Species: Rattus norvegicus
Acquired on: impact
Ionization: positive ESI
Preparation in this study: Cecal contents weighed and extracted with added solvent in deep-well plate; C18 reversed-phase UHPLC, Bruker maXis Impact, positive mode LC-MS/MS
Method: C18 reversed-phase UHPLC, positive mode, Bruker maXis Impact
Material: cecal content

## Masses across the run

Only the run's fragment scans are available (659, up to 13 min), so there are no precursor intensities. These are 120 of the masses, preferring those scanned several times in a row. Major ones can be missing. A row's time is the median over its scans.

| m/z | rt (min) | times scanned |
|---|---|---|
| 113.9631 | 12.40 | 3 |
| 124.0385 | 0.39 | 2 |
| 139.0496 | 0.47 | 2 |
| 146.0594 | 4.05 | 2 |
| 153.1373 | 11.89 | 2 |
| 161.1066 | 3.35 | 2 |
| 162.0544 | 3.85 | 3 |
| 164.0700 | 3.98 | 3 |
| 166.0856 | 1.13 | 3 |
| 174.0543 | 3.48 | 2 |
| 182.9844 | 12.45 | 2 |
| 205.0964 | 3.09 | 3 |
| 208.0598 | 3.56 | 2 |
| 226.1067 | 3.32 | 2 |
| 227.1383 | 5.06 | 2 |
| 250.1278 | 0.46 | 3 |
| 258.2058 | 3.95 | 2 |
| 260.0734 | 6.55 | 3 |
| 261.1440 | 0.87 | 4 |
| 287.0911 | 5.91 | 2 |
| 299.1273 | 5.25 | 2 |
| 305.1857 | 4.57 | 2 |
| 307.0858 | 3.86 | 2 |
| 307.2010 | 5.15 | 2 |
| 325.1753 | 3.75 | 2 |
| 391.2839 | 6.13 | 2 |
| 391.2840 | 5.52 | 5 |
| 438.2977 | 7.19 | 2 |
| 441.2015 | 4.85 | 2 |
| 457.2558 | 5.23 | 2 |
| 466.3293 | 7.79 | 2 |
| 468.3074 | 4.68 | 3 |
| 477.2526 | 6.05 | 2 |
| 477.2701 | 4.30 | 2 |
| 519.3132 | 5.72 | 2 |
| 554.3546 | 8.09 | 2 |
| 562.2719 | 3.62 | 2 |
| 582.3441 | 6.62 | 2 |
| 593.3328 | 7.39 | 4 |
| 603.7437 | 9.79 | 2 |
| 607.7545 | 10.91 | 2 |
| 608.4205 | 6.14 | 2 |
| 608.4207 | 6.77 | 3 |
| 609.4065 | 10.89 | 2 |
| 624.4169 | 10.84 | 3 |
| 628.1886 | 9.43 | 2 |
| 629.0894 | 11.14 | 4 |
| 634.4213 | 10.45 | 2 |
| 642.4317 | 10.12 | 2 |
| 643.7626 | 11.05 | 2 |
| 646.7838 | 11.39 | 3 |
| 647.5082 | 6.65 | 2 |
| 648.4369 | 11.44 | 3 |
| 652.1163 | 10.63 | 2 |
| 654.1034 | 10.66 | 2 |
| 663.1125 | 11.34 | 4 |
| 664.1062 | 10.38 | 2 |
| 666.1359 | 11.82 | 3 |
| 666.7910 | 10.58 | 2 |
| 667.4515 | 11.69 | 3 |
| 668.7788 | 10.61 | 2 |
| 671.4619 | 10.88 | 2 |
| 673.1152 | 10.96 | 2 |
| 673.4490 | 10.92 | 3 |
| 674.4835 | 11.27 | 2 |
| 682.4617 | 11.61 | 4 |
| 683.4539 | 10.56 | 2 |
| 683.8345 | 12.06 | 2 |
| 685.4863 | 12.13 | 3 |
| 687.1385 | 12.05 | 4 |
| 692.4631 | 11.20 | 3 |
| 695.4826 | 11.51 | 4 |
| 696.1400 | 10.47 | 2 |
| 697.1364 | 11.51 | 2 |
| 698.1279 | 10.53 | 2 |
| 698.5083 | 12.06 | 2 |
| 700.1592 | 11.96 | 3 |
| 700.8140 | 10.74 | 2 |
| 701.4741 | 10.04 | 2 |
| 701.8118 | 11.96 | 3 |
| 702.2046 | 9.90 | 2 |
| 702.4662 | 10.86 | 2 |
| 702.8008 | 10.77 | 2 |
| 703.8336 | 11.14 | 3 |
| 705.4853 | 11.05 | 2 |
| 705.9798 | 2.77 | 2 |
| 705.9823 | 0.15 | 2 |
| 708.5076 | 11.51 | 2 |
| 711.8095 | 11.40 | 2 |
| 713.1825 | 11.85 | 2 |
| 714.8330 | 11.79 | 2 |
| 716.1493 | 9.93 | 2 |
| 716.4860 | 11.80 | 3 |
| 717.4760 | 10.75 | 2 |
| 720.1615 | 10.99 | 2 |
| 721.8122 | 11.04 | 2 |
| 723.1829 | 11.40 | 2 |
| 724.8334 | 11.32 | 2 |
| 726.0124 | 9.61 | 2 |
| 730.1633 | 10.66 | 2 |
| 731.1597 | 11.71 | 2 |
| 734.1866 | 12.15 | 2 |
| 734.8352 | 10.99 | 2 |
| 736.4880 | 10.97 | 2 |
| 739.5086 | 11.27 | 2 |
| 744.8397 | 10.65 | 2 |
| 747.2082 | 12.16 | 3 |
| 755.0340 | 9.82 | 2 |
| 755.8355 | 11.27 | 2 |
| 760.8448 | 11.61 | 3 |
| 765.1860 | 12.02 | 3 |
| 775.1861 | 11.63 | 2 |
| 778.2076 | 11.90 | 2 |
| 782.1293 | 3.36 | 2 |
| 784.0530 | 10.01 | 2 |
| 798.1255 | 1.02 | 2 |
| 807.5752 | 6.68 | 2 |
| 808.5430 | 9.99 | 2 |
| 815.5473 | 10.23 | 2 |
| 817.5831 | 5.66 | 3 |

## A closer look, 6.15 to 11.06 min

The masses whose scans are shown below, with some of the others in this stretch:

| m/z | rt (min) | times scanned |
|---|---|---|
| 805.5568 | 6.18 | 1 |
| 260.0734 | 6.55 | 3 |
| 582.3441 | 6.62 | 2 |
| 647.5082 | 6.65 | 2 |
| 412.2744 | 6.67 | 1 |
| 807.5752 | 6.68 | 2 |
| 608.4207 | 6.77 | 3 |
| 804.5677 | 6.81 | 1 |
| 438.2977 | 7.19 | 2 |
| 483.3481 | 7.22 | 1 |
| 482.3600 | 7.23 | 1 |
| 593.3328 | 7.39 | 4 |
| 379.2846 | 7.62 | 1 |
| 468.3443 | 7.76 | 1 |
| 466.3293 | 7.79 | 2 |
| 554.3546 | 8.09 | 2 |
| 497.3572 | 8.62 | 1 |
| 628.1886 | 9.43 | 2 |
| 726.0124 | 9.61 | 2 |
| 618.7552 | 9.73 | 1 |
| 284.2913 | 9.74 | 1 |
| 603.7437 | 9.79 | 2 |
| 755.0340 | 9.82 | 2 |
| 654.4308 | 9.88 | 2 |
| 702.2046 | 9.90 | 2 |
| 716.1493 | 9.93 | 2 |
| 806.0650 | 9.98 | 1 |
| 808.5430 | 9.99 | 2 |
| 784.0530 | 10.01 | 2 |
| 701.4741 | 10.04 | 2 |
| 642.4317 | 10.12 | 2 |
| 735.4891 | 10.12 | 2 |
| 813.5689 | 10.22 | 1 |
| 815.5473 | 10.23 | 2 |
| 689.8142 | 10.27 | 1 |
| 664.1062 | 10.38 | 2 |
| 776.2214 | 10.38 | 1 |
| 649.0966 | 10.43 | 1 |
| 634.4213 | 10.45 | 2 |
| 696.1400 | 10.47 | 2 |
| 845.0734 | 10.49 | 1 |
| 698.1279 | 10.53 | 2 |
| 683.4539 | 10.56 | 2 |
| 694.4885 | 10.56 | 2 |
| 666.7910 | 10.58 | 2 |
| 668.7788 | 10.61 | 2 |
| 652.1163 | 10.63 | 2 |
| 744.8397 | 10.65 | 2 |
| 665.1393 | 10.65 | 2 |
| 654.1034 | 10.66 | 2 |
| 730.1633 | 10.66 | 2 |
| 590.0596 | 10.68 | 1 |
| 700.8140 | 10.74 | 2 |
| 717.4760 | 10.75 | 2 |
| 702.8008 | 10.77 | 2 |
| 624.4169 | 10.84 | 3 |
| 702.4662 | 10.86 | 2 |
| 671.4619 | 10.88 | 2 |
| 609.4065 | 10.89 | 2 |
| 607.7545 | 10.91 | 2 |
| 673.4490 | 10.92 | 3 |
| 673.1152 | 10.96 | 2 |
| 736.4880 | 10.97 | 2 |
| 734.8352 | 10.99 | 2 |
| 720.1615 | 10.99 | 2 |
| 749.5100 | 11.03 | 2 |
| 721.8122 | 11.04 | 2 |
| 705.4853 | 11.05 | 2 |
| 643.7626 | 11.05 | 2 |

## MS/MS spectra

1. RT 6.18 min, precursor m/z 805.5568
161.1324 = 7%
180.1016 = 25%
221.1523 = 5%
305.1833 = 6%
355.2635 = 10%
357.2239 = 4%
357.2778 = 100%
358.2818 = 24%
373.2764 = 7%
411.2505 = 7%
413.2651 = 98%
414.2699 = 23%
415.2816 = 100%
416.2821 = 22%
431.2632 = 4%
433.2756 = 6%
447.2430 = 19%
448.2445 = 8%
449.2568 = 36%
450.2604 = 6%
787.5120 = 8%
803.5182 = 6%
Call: [M+Na]+ of C48H78O8; a weak lead is CC(CCC(=O)O)C1CCC2C3C(O)CC4CC(OC(=O)CCC(C)C5CCC6C7C(O)CC8CC(O)CCC8(C)C7CC(O)C56C)CCC4(C)C3CCC12C or something close to it. Another ion of the same compound would help confirm this.
Peak formulas, by exact mass:
- m/z 355.2635 C24H35O2+
- m/z 221.1523 C14H21O2+
- m/z 161.1324 C12H17+

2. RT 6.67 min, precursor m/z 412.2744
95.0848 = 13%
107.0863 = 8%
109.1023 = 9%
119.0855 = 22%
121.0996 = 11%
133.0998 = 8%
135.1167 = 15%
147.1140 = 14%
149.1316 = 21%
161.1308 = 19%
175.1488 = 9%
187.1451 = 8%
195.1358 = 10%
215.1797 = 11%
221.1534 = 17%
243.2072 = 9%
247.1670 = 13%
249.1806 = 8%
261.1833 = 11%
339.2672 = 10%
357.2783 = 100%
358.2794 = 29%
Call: By mass alone: 149.1316 C11H17+, 135.1167 C10H15+, 119.0855 C9H11+, 107.0863 C8H11+, 95.0848 C7H11+.

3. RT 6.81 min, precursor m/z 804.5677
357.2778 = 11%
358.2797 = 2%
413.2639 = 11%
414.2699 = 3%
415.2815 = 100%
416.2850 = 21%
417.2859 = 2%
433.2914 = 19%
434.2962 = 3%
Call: Tentative composition C39H82NO15+. The call may need more than this one scan.
Chance of each structure for C39H78O15 [M+NH4]+:
- CCCCCCCCCCCCCOCCOCCOCCOCCOCCOCCOCCOCCOCCOCCOCCOCCOCC(=O)O 0.24
- something else 0.76
Peak formulas, by exact mass:
- m/z 433.2914 C26H41O5+
- m/z 415.2815 C26H39O4+
- m/z 413.2639 C26H37O4+
- m/z 357.2778 C24H37O2+

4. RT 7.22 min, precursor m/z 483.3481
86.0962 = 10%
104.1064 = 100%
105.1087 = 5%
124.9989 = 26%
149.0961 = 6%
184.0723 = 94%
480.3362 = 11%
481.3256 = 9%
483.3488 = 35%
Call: By mass alone: 104.1064 C5H14NO+, 86.0962 C5H12N+.

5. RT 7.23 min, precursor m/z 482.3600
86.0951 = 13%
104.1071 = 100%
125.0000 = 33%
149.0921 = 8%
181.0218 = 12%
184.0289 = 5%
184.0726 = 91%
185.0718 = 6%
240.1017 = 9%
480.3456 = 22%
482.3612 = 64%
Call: Probably LPC O-16:0, C24H52NO6P, as [M+H]+.
Peak formulas, by exact mass:
- m/z 482.3612 precursor
- m/z 184.0726 C5H15NO4P+
- m/z 125.0000 C2H6O4P+
- m/z 104.1071 C5H14NO+
- m/z 86.0951 C5H12N+

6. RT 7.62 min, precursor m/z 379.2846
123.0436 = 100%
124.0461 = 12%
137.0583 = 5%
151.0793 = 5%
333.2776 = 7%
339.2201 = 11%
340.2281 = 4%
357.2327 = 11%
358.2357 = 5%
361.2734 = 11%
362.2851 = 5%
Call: Likely formula C23H38O4 ([M+H]+, ion C23H39O4+). This scan alone may not settle the call.
Peak formulas, by exact mass:
- m/z 361.2734 C23H37O3+
- m/z 333.2776 C22H37O2+
- m/z 137.0583 C8H9O2+
- m/z 123.0436 C7H7O2+

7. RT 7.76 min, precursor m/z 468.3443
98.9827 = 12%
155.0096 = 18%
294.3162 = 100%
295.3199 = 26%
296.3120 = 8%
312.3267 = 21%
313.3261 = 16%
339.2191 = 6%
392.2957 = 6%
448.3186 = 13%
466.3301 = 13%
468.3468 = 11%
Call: Probably LPE O-18:0, C23H50NO6P, as [M+H]+.
Peak formulas, by exact mass:
- m/z 468.3468 precursor
- m/z 312.3267 C20H42NO+
- m/z 294.3162 C20H40N+
- m/z 155.0096 C3H8O5P+
- m/z 98.9827 H4O4P+

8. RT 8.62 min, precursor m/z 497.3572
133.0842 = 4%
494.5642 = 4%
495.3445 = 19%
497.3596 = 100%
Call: Tentative composition C30H50NaO4+. This scan alone may not settle the call.

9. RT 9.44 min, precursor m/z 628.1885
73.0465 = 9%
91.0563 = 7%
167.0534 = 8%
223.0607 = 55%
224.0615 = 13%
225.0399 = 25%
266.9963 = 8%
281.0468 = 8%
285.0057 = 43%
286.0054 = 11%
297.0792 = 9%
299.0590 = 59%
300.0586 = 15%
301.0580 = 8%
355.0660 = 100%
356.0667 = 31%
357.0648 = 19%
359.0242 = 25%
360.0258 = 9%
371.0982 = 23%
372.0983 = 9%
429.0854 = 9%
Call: Reads as siloxane background ion.

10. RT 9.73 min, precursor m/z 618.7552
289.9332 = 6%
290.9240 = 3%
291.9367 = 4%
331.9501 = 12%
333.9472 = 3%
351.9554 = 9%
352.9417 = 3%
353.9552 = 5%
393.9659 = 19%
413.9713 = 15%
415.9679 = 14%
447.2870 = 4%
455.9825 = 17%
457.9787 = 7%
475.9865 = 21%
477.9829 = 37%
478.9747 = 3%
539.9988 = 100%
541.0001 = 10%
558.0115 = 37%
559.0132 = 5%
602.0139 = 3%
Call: Reads as inorganic or metal-containing ion.

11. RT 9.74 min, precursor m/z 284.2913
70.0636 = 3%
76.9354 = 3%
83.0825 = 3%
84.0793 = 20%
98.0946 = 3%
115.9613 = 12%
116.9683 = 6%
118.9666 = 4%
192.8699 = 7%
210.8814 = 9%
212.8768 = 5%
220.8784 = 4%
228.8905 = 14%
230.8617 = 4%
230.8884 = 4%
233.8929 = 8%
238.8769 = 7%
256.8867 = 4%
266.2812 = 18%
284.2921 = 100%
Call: Mass differences fit H2O to 266.2812. By mass alone: 84.0793 C5H10N+, 70.0636 C4H8N+.

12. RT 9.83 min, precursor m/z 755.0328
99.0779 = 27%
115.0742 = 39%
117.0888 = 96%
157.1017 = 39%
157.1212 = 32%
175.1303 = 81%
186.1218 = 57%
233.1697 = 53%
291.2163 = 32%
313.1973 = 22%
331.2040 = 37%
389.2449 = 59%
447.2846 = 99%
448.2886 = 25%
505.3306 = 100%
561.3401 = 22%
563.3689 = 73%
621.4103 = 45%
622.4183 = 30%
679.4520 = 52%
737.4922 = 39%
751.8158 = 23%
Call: By mass alone: 157.1017 C12H13+.

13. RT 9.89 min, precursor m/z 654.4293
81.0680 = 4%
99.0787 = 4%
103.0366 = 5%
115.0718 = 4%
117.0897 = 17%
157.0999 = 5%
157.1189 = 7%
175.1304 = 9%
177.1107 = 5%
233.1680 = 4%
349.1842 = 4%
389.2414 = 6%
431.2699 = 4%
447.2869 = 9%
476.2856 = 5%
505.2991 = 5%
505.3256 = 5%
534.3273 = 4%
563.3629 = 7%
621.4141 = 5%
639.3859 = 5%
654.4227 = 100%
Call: Mass differences fit C3H9NO2 to 563.3629.

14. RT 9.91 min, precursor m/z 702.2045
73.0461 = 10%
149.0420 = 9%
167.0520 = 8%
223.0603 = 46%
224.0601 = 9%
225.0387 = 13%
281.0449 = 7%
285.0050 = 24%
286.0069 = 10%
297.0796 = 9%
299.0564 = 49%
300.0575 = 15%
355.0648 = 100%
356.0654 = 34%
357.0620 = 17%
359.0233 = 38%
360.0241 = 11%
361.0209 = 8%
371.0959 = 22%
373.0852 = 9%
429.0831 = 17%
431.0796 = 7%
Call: Reads as siloxane background ion.

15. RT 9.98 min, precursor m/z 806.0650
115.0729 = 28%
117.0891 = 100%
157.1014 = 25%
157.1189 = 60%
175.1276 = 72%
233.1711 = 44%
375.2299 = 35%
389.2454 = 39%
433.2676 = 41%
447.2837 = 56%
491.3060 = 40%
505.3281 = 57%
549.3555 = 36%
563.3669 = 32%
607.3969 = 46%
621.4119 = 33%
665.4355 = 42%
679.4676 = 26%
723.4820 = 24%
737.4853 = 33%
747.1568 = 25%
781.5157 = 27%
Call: By mass alone: 157.1014 C12H13+.

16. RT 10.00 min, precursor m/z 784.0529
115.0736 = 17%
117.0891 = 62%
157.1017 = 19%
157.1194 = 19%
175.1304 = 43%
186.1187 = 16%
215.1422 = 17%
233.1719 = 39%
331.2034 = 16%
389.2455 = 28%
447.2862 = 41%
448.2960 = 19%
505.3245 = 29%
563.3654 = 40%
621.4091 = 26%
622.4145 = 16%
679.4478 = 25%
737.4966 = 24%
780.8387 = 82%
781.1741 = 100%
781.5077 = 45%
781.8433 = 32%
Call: By mass alone: 157.1017 C12H13+.

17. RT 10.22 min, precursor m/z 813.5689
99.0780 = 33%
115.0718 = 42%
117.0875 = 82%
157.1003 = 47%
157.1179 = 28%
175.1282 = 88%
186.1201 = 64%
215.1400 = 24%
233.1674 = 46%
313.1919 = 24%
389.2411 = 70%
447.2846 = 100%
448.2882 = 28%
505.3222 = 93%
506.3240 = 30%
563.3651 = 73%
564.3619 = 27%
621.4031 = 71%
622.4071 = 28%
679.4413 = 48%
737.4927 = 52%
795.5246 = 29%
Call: By mass alone: 157.1003 C12H13+.

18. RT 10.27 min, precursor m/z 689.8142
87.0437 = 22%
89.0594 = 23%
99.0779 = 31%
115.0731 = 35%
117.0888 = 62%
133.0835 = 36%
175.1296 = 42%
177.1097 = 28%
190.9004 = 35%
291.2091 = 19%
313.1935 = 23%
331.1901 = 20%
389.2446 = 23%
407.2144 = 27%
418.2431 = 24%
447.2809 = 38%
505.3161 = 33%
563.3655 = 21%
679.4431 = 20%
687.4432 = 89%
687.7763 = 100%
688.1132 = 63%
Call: By mass alone: 89.0594 C4H9O2+, 87.0437 C4H7O2+.

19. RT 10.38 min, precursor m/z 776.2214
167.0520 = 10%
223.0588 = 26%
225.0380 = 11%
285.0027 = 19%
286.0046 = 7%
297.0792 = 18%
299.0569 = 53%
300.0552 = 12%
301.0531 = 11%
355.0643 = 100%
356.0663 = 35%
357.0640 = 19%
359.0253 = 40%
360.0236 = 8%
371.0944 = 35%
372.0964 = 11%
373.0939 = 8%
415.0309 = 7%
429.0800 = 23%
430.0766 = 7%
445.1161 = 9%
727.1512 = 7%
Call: Reads as siloxane background ion.

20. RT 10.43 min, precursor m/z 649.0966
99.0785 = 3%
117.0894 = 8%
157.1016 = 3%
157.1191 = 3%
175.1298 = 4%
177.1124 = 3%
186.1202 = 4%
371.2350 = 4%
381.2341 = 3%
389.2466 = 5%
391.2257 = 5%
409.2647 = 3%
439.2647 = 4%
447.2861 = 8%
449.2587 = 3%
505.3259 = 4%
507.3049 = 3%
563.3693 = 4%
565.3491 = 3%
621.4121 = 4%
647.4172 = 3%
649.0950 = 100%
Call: By mass alone: 157.1016 C12H13+.

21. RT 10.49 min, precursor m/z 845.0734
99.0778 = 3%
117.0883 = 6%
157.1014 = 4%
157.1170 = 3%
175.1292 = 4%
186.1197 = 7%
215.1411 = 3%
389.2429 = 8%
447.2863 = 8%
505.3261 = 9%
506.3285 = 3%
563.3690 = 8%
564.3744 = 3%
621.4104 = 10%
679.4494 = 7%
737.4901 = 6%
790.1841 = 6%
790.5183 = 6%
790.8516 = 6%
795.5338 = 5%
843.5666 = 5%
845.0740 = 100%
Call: By mass alone: 157.1014 C12H13+.

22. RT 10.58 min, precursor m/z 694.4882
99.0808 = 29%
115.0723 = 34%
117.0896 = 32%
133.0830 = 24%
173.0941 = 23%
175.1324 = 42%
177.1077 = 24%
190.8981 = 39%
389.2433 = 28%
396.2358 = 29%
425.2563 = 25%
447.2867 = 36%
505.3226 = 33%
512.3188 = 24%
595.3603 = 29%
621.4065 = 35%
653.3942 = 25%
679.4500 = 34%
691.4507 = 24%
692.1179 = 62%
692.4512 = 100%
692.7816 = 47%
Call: By mass alone: 99.0808 C6H11O+.

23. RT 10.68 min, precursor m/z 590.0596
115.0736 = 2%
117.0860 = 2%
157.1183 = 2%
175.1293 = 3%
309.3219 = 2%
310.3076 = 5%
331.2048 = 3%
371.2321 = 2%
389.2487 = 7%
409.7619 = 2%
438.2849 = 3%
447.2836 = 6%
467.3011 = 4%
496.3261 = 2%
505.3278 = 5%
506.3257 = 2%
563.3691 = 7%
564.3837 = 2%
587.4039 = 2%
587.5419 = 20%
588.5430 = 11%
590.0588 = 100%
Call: Reads as inorganic or metal-containing ion. This scan alone may not settle the call.

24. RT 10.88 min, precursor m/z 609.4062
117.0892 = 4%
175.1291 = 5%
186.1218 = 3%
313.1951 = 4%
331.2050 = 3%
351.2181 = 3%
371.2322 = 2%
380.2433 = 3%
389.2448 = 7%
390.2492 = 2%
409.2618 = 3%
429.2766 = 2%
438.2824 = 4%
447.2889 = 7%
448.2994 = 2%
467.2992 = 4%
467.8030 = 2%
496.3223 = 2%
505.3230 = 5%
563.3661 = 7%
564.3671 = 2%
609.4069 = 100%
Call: Mass differences fit C2H6O to 563.3661.

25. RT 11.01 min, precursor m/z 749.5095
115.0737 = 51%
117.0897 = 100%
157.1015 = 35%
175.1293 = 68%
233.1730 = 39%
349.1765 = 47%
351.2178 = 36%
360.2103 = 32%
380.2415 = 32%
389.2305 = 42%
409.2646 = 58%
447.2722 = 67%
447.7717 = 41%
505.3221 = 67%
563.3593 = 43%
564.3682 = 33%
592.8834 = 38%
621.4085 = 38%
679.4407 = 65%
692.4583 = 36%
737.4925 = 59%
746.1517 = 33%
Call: By mass alone: 157.1015 C12H13+.

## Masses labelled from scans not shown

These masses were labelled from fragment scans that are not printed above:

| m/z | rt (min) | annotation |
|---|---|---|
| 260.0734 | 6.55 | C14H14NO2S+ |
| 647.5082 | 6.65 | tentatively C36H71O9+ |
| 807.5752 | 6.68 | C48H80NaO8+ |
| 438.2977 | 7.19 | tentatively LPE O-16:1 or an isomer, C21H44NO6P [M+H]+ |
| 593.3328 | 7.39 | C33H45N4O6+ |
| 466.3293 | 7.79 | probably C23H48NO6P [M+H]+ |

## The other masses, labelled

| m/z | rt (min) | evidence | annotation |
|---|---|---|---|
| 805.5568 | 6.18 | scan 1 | tentatively CC(CCC(=O)O)C1CCC2C3C(O)CC4CC(OC(=O)CCC(C)C5CCC6C7C(O)CC8CC(O)CCC8(C)C7CC(O)C56C)CCC4(C)C3CCC12C or an isomer, C48H78O8 [M+Na]+ |
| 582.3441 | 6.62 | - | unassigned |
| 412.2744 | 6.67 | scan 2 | unassigned |
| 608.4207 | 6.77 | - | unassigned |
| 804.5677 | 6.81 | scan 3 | tentatively C39H82NO15+ |
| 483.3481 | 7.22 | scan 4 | unassigned |
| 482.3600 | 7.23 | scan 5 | likely LPC O-16:0, C24H52NO6P [M+H]+ |
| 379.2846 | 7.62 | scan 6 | probably C23H38O4 [M+H]+ |
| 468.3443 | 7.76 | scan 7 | likely LPE O-18:0, C23H50NO6P [M+H]+ |
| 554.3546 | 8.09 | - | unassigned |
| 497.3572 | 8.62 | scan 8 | tentatively C30H50NaO4+ |
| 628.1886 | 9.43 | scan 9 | probably a siloxane background ion |
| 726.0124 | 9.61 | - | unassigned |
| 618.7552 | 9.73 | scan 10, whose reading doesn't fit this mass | unassigned |
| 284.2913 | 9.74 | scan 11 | unassigned |
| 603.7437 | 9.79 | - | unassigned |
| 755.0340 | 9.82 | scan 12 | unassigned |
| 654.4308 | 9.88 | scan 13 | unassigned |
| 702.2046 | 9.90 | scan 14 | probably a siloxane background ion |
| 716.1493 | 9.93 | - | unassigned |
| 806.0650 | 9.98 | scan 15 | unassigned |
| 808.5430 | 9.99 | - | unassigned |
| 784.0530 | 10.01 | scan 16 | unassigned |
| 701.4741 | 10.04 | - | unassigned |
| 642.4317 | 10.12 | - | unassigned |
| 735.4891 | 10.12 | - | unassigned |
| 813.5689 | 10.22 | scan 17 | unassigned |
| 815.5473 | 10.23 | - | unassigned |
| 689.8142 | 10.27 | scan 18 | unassigned |
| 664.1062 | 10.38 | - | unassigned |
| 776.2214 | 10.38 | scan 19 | probably a siloxane background ion |
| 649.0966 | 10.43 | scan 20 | unassigned |
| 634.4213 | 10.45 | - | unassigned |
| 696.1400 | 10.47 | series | probably an ethoxylated polymer, in a series 44.026 Da apart in neutral mass |
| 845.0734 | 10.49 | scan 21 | unassigned |
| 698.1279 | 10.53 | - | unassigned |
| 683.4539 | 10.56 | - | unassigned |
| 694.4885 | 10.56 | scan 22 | unassigned |
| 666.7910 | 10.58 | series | probably an ethoxylated polymer, in a series 44.026 Da apart in neutral mass |
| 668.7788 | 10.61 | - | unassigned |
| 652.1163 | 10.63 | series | probably an ethoxylated polymer, in a series 44.026 Da apart in neutral mass |
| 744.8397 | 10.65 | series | probably an ethoxylated polymer, in a series 44.026 Da apart in neutral mass |
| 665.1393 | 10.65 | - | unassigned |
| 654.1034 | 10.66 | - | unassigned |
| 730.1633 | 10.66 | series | probably an ethoxylated polymer, in a series 44.026 Da apart in neutral mass |
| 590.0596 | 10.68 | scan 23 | probably an inorganic or metal-containing ion |
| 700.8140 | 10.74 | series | probably an ethoxylated polymer, in a series 44.026 Da apart in neutral mass |
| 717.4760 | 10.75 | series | probably an ethoxylated polymer, in a series 44.026 Da apart in neutral mass |
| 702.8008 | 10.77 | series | probably an ethoxylated polymer, in a series 44.026 Da apart in neutral mass |
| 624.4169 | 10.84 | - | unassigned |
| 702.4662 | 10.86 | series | probably an ethoxylated polymer, in a series 44.026 Da apart in neutral mass |
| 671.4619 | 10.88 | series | probably an ethoxylated polymer, in a series 44.026 Da apart in neutral mass |
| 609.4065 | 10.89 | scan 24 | unassigned |
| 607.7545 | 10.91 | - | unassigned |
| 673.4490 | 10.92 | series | probably an ethoxylated polymer, in a series 44.026 Da apart in neutral mass |
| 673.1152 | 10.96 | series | probably an ethoxylated polymer, in a series 44.026 Da apart in neutral mass |
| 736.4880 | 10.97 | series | probably an ethoxylated polymer, in a series 44.026 Da apart in neutral mass |
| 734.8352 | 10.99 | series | probably an ethoxylated polymer, in a series 44.026 Da apart in neutral mass |
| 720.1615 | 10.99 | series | probably an ethoxylated polymer, in a series 44.026 Da apart in neutral mass |
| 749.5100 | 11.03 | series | probably an ethoxylated polymer, in a series 44.026 Da apart in neutral mass |
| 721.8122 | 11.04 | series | probably an ethoxylated polymer, in a series 44.026 Da apart in neutral mass |
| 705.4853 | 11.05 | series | probably an ethoxylated polymer, in a series 44.026 Da apart in neutral mass |
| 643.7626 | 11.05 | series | probably an ethoxylated polymer, in a series 44.026 Da apart in neutral mass |